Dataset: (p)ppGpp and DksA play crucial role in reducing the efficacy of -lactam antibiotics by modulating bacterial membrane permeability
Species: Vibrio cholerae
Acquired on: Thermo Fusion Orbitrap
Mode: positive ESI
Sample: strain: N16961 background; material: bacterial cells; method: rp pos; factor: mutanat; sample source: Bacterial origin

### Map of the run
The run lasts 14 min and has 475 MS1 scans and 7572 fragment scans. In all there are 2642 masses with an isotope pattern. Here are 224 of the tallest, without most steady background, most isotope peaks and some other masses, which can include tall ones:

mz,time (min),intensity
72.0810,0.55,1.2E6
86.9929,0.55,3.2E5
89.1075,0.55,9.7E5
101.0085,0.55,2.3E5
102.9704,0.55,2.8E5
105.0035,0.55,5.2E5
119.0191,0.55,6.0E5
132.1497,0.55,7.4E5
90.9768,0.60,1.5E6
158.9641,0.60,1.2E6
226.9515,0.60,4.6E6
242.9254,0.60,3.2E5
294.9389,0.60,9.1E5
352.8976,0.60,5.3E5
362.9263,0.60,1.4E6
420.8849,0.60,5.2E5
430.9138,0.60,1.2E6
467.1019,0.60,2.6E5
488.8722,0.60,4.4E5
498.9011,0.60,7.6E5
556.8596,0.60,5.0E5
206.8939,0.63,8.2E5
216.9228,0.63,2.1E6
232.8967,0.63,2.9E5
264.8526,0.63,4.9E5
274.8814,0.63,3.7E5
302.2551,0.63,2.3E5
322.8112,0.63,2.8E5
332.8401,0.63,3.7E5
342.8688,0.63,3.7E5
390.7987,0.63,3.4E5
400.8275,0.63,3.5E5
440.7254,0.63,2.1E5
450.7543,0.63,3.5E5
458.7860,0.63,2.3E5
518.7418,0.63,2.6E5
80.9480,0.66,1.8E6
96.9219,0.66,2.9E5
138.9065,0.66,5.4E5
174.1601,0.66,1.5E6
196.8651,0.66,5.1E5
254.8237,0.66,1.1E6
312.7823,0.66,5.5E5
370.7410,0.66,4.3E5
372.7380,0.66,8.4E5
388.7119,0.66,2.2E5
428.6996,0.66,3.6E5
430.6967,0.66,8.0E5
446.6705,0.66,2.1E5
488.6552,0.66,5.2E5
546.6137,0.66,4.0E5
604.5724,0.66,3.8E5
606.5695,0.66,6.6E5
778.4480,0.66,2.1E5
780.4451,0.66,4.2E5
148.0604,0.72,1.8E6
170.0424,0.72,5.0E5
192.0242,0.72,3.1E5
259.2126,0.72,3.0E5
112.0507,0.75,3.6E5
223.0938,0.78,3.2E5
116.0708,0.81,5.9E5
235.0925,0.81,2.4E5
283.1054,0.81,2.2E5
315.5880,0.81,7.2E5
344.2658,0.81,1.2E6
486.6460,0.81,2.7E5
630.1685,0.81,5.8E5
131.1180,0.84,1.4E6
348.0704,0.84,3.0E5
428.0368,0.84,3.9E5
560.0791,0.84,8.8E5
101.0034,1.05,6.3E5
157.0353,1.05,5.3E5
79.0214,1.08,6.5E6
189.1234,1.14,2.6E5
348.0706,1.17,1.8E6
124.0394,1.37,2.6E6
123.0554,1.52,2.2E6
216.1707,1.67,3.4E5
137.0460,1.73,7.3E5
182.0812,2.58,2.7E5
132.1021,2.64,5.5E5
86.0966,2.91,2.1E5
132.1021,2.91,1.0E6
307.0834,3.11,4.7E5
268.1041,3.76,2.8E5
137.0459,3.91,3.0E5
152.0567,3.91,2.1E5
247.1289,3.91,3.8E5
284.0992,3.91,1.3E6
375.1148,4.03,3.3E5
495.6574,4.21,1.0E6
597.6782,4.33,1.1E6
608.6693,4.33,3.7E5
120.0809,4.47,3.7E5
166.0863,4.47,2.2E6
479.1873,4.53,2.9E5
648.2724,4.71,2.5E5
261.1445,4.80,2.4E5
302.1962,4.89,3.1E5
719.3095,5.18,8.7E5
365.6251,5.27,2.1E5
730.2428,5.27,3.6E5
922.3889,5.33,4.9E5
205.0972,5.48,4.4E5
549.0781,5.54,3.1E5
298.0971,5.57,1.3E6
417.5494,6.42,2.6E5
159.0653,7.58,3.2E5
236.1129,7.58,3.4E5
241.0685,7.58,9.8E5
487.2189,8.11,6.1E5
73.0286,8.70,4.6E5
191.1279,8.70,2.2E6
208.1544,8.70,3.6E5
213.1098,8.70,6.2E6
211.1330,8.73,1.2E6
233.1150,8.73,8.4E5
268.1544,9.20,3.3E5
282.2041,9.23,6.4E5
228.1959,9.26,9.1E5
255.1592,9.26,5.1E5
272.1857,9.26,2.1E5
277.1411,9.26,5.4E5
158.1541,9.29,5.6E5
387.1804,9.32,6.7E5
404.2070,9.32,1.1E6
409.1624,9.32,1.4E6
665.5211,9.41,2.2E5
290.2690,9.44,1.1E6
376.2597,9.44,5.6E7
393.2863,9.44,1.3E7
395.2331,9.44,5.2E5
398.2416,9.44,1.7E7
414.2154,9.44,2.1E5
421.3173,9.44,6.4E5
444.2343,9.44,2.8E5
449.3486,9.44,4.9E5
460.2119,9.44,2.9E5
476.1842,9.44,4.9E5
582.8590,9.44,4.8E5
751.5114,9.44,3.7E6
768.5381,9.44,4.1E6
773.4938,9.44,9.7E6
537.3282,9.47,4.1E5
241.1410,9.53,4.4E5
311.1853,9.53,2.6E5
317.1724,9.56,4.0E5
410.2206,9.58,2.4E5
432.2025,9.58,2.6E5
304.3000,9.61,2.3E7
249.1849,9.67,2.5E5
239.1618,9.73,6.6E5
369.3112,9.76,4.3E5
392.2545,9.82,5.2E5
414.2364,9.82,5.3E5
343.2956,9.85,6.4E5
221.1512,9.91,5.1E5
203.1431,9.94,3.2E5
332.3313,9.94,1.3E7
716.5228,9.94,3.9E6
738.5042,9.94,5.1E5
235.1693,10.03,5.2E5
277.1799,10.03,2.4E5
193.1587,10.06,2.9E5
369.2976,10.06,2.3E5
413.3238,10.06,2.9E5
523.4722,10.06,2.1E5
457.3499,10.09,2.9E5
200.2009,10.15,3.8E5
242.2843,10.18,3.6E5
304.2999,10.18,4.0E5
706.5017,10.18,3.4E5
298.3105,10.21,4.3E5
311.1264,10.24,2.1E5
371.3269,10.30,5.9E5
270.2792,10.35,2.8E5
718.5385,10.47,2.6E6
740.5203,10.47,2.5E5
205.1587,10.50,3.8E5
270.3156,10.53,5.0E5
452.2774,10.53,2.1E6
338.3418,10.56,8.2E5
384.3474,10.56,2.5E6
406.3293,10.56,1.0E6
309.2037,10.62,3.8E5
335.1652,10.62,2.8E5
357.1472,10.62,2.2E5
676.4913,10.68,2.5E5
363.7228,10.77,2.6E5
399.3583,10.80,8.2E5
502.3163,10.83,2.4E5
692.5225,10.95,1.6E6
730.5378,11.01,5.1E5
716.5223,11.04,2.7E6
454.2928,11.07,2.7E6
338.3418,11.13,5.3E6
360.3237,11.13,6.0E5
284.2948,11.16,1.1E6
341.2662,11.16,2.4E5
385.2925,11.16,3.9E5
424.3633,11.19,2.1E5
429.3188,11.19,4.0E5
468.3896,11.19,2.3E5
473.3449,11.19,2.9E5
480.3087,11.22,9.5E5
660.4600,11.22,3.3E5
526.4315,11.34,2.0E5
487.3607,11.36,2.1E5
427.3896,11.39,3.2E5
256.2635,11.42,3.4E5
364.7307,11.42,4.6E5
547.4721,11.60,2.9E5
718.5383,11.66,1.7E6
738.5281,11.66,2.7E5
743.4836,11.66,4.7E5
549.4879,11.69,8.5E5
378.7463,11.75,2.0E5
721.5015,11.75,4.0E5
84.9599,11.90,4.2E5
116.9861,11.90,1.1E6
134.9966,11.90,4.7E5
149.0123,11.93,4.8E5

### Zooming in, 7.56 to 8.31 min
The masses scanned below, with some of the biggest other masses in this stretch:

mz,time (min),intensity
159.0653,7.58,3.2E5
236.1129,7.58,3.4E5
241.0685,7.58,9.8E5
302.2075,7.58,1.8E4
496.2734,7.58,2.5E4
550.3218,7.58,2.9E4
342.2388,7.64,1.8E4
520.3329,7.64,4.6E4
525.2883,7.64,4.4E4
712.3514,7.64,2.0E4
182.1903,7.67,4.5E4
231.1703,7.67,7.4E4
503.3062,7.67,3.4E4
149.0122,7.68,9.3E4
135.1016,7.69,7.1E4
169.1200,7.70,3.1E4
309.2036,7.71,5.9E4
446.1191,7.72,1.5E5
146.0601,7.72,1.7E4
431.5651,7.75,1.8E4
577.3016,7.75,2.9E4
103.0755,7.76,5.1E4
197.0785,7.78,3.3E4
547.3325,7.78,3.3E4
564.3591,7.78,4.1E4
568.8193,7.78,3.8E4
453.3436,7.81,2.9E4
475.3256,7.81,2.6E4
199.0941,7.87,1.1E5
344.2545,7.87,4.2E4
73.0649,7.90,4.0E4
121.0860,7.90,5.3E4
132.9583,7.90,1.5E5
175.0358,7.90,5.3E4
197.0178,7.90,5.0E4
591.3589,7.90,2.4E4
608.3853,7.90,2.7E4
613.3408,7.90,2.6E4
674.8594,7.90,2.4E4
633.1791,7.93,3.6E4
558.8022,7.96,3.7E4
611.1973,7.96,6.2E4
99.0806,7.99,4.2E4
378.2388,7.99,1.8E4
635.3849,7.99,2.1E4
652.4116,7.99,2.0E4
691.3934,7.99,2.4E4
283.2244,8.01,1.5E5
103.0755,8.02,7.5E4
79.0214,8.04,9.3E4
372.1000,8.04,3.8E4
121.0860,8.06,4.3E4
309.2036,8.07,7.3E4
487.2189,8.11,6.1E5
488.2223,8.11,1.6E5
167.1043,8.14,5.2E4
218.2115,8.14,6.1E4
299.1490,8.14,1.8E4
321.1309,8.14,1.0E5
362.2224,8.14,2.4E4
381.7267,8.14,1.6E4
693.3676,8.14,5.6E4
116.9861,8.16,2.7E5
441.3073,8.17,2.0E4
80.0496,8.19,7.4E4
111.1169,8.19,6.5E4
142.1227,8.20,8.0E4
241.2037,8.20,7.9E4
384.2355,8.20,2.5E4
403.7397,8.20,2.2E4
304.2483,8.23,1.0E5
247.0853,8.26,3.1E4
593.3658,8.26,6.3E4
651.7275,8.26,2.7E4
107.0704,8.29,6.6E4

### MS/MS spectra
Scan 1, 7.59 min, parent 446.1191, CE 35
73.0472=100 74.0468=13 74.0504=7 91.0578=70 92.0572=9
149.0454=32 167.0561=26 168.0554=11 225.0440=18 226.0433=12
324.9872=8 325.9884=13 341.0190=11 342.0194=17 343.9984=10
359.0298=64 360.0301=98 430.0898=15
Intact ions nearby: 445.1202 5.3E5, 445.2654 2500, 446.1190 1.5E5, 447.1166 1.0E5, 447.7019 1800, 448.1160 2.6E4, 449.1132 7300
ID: Likely siloxane background ion. Estimated probability 0.95.

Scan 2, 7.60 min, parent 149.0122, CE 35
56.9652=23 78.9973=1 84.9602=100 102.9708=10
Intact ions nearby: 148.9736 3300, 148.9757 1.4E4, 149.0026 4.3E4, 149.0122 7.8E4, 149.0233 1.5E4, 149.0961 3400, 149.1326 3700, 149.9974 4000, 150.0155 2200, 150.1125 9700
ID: Likely calcium adduct ion: CaC3H9O4+. Estimated probability 0.96. The spectrum may be mixed.

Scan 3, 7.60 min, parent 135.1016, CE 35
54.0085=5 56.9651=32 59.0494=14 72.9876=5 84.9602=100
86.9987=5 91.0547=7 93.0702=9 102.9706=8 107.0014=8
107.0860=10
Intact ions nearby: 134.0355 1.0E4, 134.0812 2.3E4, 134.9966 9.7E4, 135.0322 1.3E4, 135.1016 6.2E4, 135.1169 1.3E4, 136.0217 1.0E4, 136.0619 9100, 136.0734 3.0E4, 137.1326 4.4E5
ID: Tentative composition C6H15O3+. Some main peaks are unassigned, so the spectrum may be mixed. The spectrum may be mixed.

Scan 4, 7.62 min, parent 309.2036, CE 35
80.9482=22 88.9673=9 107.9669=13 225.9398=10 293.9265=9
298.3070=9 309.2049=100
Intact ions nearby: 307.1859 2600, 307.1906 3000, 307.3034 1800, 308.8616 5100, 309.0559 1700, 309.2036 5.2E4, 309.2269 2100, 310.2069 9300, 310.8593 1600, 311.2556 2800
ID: The ion is C16H30NaO4+. This ion alone may not settle the call.

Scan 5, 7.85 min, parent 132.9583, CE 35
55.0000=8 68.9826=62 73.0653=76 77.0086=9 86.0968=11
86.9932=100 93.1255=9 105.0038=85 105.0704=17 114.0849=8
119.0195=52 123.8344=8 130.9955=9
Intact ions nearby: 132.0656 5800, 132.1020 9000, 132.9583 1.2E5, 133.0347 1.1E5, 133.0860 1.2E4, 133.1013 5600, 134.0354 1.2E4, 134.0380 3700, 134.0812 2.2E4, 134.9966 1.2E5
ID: No formula scored well. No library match. The spectrum may be mixed.

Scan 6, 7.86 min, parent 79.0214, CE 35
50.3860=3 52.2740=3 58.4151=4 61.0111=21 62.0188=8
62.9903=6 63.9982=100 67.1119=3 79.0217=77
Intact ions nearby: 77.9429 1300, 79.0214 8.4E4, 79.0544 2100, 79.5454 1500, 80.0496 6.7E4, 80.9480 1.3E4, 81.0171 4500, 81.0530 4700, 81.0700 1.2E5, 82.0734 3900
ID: [M+H]+ of C2H6OS: Dimethyl sulfoxide, C[S+](C)[O-]. Estimated probability 0.90.
Structure candidates for C2H6OS [M+H]+, most likely first:
  Dimethyl sulfoxide, C[S+](C)[O-]: 0.90
  something else: 0.10
Annotated peaks:
  m/z 61.0111 C2H5S+ (loss of H2O)
  m/z 62.9903 CH3OS+ (loss of CH4)
  m/z 79.0217 precursor

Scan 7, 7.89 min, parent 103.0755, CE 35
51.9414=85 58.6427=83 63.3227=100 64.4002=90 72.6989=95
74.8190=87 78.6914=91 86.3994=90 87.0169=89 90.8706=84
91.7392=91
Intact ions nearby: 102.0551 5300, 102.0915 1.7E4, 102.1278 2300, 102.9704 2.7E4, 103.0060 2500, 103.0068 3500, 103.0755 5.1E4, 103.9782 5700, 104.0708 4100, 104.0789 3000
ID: C5H11O2+; most likely C5H10O2 as [M+H]+. No structure assigned. Some main peaks are unassigned, so the spectrum may be mixed.

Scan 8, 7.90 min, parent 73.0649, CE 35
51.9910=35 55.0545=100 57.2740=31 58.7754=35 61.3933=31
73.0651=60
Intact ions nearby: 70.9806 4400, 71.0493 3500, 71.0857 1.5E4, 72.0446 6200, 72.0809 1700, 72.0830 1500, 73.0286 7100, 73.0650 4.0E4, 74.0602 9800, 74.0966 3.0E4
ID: The ion is C4H9O+.

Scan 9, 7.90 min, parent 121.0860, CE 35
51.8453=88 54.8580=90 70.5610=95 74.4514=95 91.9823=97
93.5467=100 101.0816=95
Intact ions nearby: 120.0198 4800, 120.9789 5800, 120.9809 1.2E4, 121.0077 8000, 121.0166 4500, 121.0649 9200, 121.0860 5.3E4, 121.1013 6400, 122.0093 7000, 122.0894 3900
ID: Tentative composition C5H13O3+. A better scan would help confirm this. Some main peaks are unassigned, so the spectrum may be mixed.

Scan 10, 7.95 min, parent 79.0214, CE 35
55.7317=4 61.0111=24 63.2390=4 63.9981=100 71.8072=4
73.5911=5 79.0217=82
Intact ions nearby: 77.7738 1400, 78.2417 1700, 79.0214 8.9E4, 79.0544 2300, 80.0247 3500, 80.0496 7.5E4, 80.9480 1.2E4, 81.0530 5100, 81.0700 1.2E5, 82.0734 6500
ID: [M+H]+ of C2H6OS: Dimethyl sulfoxide, C[S+](C)[O-]. Estimated probability 0.90.
Structure candidates for C2H6OS [M+H]+, most likely first:
  Dimethyl sulfoxide, C[S+](C)[O-]: 0.90
  something else: 0.10
Annotated peaks:
  m/z 61.0111 C2H5S+ (loss of H2O)
  m/z 79.0217 precursor

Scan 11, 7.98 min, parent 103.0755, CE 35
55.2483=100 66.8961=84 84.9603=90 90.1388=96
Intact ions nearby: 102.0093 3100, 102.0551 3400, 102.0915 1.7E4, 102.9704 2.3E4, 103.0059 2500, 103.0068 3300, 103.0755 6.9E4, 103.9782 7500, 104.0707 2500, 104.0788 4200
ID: The ion is C5H11O2+. A better scan would help confirm this. Some main peaks are unassigned, so the spectrum may be mixed.

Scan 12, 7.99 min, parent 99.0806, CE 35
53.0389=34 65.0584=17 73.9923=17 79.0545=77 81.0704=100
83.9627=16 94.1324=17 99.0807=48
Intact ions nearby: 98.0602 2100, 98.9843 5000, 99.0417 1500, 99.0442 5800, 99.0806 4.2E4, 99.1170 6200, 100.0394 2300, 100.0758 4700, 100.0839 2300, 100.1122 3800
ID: C6H11O+; most likely C6H10O as [M+H]+. No structure assigned.

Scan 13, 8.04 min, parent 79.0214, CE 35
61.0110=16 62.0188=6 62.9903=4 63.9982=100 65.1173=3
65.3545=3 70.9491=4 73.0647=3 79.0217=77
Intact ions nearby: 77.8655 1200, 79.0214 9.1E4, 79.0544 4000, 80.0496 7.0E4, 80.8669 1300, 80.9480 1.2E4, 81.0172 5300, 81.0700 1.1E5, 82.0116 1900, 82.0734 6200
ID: [M+H]+ of C2H6OS: Dimethyl sulfoxide, C[S+](C)[O-]. Estimated probability 0.91.
Structure candidates for C2H6OS [M+H]+, most likely first:
  Dimethyl sulfoxide, C[S+](C)[O-]: 0.91
  something else: 0.09
Annotated peaks:
  m/z 61.0110 C2H5S+ (loss of H2O)
  m/z 79.0217 precursor

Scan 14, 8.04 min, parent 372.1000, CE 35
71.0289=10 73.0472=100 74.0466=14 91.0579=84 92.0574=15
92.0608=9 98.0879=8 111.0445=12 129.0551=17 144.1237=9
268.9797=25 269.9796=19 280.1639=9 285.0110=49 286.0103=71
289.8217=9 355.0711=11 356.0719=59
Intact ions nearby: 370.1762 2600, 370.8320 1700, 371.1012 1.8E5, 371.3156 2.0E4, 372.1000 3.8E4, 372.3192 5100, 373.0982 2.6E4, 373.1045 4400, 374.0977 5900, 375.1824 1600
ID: Likely metal adduct ion. A better scan would help confirm this. Estimated probability 0.91.

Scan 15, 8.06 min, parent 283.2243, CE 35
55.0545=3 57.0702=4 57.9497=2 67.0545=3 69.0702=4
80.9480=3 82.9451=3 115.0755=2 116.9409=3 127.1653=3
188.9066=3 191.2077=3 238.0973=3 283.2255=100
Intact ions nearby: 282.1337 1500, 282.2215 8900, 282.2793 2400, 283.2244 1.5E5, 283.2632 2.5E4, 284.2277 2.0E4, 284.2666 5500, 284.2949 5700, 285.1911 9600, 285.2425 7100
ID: The ion is C15H32NaO3+. This ion alone may not settle the call.

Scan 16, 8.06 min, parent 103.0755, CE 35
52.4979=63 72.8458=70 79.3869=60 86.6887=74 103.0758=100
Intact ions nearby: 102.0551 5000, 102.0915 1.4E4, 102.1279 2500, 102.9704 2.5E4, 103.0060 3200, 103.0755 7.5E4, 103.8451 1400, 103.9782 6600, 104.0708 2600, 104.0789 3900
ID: The ion is C5H11O2+. A better scan would help confirm this. Some main peaks are unassigned, so the spectrum may be mixed.

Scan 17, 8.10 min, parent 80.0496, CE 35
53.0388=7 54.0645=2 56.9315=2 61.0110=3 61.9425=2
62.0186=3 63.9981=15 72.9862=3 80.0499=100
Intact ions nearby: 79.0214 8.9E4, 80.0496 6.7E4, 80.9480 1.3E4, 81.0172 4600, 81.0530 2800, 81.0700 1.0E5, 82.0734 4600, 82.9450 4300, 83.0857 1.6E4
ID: Tentative composition C5H6N+.

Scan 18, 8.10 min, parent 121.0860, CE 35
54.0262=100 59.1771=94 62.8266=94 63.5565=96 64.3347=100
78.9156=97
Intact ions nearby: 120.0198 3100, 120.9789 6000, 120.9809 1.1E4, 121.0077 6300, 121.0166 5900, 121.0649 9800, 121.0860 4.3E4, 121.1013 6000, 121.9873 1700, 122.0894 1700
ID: The ion is C5H13O3+. A better scan would help confirm this. Some main peaks are unassigned, so the spectrum may be mixed. The spectrum may be mixed.

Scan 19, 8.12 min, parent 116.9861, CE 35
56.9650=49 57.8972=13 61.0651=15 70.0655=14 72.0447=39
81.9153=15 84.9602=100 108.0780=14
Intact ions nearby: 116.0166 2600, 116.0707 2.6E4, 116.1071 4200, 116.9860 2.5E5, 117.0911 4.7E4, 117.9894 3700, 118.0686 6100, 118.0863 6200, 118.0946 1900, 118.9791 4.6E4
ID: Likely inorganic or metal-containing ion. A better scan would help confirm this. Estimated probability 0.78.

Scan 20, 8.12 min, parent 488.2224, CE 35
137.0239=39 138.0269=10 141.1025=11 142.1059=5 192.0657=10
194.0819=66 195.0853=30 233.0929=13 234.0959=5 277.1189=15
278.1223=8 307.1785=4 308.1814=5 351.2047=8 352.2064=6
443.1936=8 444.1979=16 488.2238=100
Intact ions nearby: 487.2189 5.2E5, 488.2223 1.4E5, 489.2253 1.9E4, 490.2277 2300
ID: C24H31N4O7+; most likely C24H30N4O7 as [M+H]+. No structure assigned. What was isolated is the M+1 isotope of that ion. Estimated probability 0.90.

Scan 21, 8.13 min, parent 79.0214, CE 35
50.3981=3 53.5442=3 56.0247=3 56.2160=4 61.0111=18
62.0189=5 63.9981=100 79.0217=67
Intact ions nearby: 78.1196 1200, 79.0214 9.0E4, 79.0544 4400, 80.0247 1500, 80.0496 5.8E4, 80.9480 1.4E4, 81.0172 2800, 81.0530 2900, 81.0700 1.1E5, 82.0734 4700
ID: [M+H]+ of C2H6OS: Dimethyl sulfoxide, C[S+](C)[O-]. Estimated probability 0.90.
Structure candidates for C2H6OS [M+H]+, most likely first:
  Dimethyl sulfoxide, C[S+](C)[O-]: 0.90
  something else: 0.10
Annotated peaks:
  m/z 61.0111 C2H5S+ (loss of H2O)
  m/z 79.0217 precursor

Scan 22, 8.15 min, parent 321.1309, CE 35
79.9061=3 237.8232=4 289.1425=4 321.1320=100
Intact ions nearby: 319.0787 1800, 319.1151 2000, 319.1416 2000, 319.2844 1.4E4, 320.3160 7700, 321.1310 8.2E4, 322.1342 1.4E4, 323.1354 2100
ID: Tentative composition C15H22NaO6+. A better scan would help confirm this.

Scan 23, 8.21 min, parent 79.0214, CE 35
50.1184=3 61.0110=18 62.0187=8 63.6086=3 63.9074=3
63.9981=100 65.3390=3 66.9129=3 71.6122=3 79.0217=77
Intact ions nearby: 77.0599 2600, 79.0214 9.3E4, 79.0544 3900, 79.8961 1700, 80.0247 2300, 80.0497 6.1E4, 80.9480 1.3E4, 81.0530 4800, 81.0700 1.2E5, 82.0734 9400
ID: [M+H]+ of C2H6OS: Dimethyl sulfoxide, C[S+](C)[O-]. Estimated probability 0.90.
Structure candidates for C2H6OS [M+H]+, most likely first:
  Dimethyl sulfoxide, C[S+](C)[O-]: 0.90
  something else: 0.10
Annotated peaks:
  m/z 61.0110 C2H5S+ (loss of H2O)
  m/z 79.0217 precursor

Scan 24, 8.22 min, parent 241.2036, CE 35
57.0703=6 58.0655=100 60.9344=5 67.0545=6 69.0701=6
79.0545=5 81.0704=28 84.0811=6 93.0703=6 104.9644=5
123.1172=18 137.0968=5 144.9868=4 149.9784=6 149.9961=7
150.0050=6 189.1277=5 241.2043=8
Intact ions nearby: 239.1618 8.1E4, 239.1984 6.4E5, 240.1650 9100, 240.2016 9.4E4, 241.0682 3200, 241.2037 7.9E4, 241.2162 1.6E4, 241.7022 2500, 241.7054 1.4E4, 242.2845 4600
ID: By mass alone: 84.0811 C5H10N+, 58.0655 C3H8N+. No formula scored well. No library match.

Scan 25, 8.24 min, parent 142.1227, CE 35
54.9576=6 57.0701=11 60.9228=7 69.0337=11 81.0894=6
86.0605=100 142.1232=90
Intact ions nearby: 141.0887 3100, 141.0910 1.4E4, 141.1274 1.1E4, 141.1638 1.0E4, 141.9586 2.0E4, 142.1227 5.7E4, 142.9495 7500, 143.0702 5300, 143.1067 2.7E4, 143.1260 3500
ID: C8H16NO+; most likely C8H15NO as [M+H]+. No structure assigned. Estimated probability 0.82.
Structure candidates for C8H15NO [M+H]+, most likely first:
  1-(2-methylpropyl)pyrrolidin-2-one, CC(C)CN1CCCC1=O: 0.10
  1-butylpyrrolidin-2-one, CCCCN1CCCC1=O: 0.09
  something else: 0.81
Annotated peaks:
  m/z 57.0701 C4H9+ (loss of C4H7NO)
  m/z 69.0337 C4H5O+ (loss of C4H11N)
  m/z 86.0605 C4H8NO+ (loss of C4H8)
  m/z 142.1232 precursor

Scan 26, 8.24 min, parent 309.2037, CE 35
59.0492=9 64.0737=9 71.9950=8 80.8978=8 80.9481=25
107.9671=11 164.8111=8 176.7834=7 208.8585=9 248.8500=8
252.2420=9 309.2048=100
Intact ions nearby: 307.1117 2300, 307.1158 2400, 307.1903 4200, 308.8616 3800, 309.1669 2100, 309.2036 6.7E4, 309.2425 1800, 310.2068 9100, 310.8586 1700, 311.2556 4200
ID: The ion is C16H30NaO4+. This ion alone may not settle the call.

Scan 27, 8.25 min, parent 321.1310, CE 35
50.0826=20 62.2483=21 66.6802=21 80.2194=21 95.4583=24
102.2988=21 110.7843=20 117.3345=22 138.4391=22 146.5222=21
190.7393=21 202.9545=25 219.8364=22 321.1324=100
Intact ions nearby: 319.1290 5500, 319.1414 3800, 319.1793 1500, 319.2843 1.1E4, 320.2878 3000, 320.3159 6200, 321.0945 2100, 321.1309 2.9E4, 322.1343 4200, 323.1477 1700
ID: Tentative composition C15H22NaO6+. A better scan would help confirm this. Some main peaks are unassigned, so the spectrum may be mixed.

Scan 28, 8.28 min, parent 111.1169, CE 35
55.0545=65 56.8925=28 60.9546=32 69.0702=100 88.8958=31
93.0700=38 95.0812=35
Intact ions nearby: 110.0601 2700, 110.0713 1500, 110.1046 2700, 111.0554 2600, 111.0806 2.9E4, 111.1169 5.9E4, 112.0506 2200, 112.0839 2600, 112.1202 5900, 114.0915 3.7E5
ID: The ion is C8H15+. A better scan would help confirm this. Estimated probability 0.98.
Annotated peaks:
  m/z 55.0545 C4H7+ (loss of C4H8)
  m/z 69.0702 C5H9+ (loss of C3H6)

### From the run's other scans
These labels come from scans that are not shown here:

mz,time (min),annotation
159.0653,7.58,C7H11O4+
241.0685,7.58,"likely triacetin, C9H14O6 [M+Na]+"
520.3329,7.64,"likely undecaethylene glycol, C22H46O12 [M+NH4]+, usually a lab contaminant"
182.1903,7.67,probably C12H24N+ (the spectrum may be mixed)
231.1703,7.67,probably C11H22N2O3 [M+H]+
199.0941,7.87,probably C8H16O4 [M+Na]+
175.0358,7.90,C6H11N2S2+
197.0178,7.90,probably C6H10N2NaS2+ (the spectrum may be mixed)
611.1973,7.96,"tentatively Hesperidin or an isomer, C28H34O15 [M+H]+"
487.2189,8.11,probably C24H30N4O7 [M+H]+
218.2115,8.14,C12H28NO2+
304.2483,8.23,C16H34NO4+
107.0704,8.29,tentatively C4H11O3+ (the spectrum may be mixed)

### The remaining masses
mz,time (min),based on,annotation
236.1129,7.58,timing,probably [M+NH4]+ of the molecule that gives 241.0685 (likely triacetin)
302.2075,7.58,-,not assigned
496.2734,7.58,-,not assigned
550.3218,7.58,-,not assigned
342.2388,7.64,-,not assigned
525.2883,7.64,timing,"probably [M+Na]+ of the molecule that gives 520.3329 (likely undecaethylene glycol), usually a lab contaminant"
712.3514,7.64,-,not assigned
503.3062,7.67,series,"probably a PEG-type polymer or detergent, in a series with steps of C2H4O"
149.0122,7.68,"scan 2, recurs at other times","probably a calcium adduct ion (perhaps background, or a peak's tail)"
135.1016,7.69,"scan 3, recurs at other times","tentatively C6H15O3+ (the spectrum may be mixed) (perhaps background, or a peak's tail)"
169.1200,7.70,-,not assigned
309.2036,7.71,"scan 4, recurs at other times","probably C16H30NaO4+ (perhaps background, or a peak's tail)"
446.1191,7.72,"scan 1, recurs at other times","probably a siloxane background ion (perhaps background, or a peak's tail)"
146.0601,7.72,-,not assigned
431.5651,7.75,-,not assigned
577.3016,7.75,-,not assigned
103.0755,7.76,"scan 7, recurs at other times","probably C5H10O2 [M+H]+ (the spectrum may be mixed) (perhaps background, or a peak's tail)"
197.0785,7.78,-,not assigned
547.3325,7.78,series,"probably a PEG-type polymer or detergent, in a series with steps of C2H4O"
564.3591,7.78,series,"probably a PEG-type polymer or detergent, in a series with steps of C2H4O"
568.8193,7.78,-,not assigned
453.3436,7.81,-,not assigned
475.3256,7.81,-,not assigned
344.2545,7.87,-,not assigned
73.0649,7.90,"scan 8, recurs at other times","probably C4H9O+ (perhaps background, or a peak's tail)"
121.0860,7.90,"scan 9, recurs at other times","tentatively C5H13O3+ (the spectrum may be mixed) (perhaps background, or a peak's tail)"
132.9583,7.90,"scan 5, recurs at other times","not assigned (perhaps background, or a peak's tail)"
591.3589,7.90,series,"probably a PEG-type polymer or detergent, in a series with steps of C2H4O"
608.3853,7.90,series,"probably a PEG-type polymer or detergent, in a series with steps of C2H4O"
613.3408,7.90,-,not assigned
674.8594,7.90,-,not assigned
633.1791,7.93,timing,probably [M+Na]+ of the molecule that gives 611.1973 (tentatively Hesperidin or an isomer)
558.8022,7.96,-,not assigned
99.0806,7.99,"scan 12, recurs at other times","probably C6H10O [M+H]+ (perhaps background, or a peak's tail)"
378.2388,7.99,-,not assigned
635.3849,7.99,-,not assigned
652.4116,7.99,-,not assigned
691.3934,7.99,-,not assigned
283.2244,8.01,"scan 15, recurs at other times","probably C15H32NaO3+ (perhaps background, or a peak's tail)"
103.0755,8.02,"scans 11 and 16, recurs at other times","probably C5H11O2+ (the spectrum may be mixed) (perhaps background, or a peak's tail)"
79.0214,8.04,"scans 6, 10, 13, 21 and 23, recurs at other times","Dimethyl sulfoxide, C2H6OS [M+H]+, usually a lab contaminant (perhaps background, or a peak's tail)"
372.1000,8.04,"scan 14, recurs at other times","probably a metal adduct ion (perhaps background, or a peak's tail)"
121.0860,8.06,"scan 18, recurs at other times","probably C5H13O3+ (the spectrum may be mixed) (perhaps background, or a peak's tail)"
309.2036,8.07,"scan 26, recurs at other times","probably C16H30NaO4+ (perhaps background, or a peak's tail)"
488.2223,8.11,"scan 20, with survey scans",probably an isotope peak of 487.2189
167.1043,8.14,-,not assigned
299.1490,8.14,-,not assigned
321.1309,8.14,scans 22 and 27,tentatively C15H22NaO6+
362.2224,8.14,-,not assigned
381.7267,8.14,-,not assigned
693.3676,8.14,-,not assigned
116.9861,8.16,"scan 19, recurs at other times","probably an inorganic or metal-containing ion (perhaps background, or a peak's tail)"
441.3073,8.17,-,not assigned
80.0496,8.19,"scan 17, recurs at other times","tentatively C5H6N+ (perhaps background, or a peak's tail)"
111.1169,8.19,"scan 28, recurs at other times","probably C8H15+ (perhaps background, or a peak's tail)"
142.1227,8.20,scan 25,probably C8H15NO [M+H]+
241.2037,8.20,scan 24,not assigned
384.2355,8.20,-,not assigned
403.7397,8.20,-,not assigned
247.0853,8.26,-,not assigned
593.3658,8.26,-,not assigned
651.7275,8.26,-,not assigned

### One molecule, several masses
- At 7.58 min, 2 masses probably come from one molecule, likely triacetin (C9H14O6): 241.0685 [M+Na]+ and 236.1129 [M+NH4]+.
- At 7.64 min, 2 masses probably come from one molecule, likely undecaethylene glycol (C22H46O12), usually a lab contaminant: 520.3329 [M+NH4]+ and 525.2883 [M+Na]+.
- At 7.96 min, 2 masses probably come from one molecule, tentatively Hesperidin or an isomer (C28H34O15): 611.1973 [M+H]+ and 633.1791 [M+Na]+.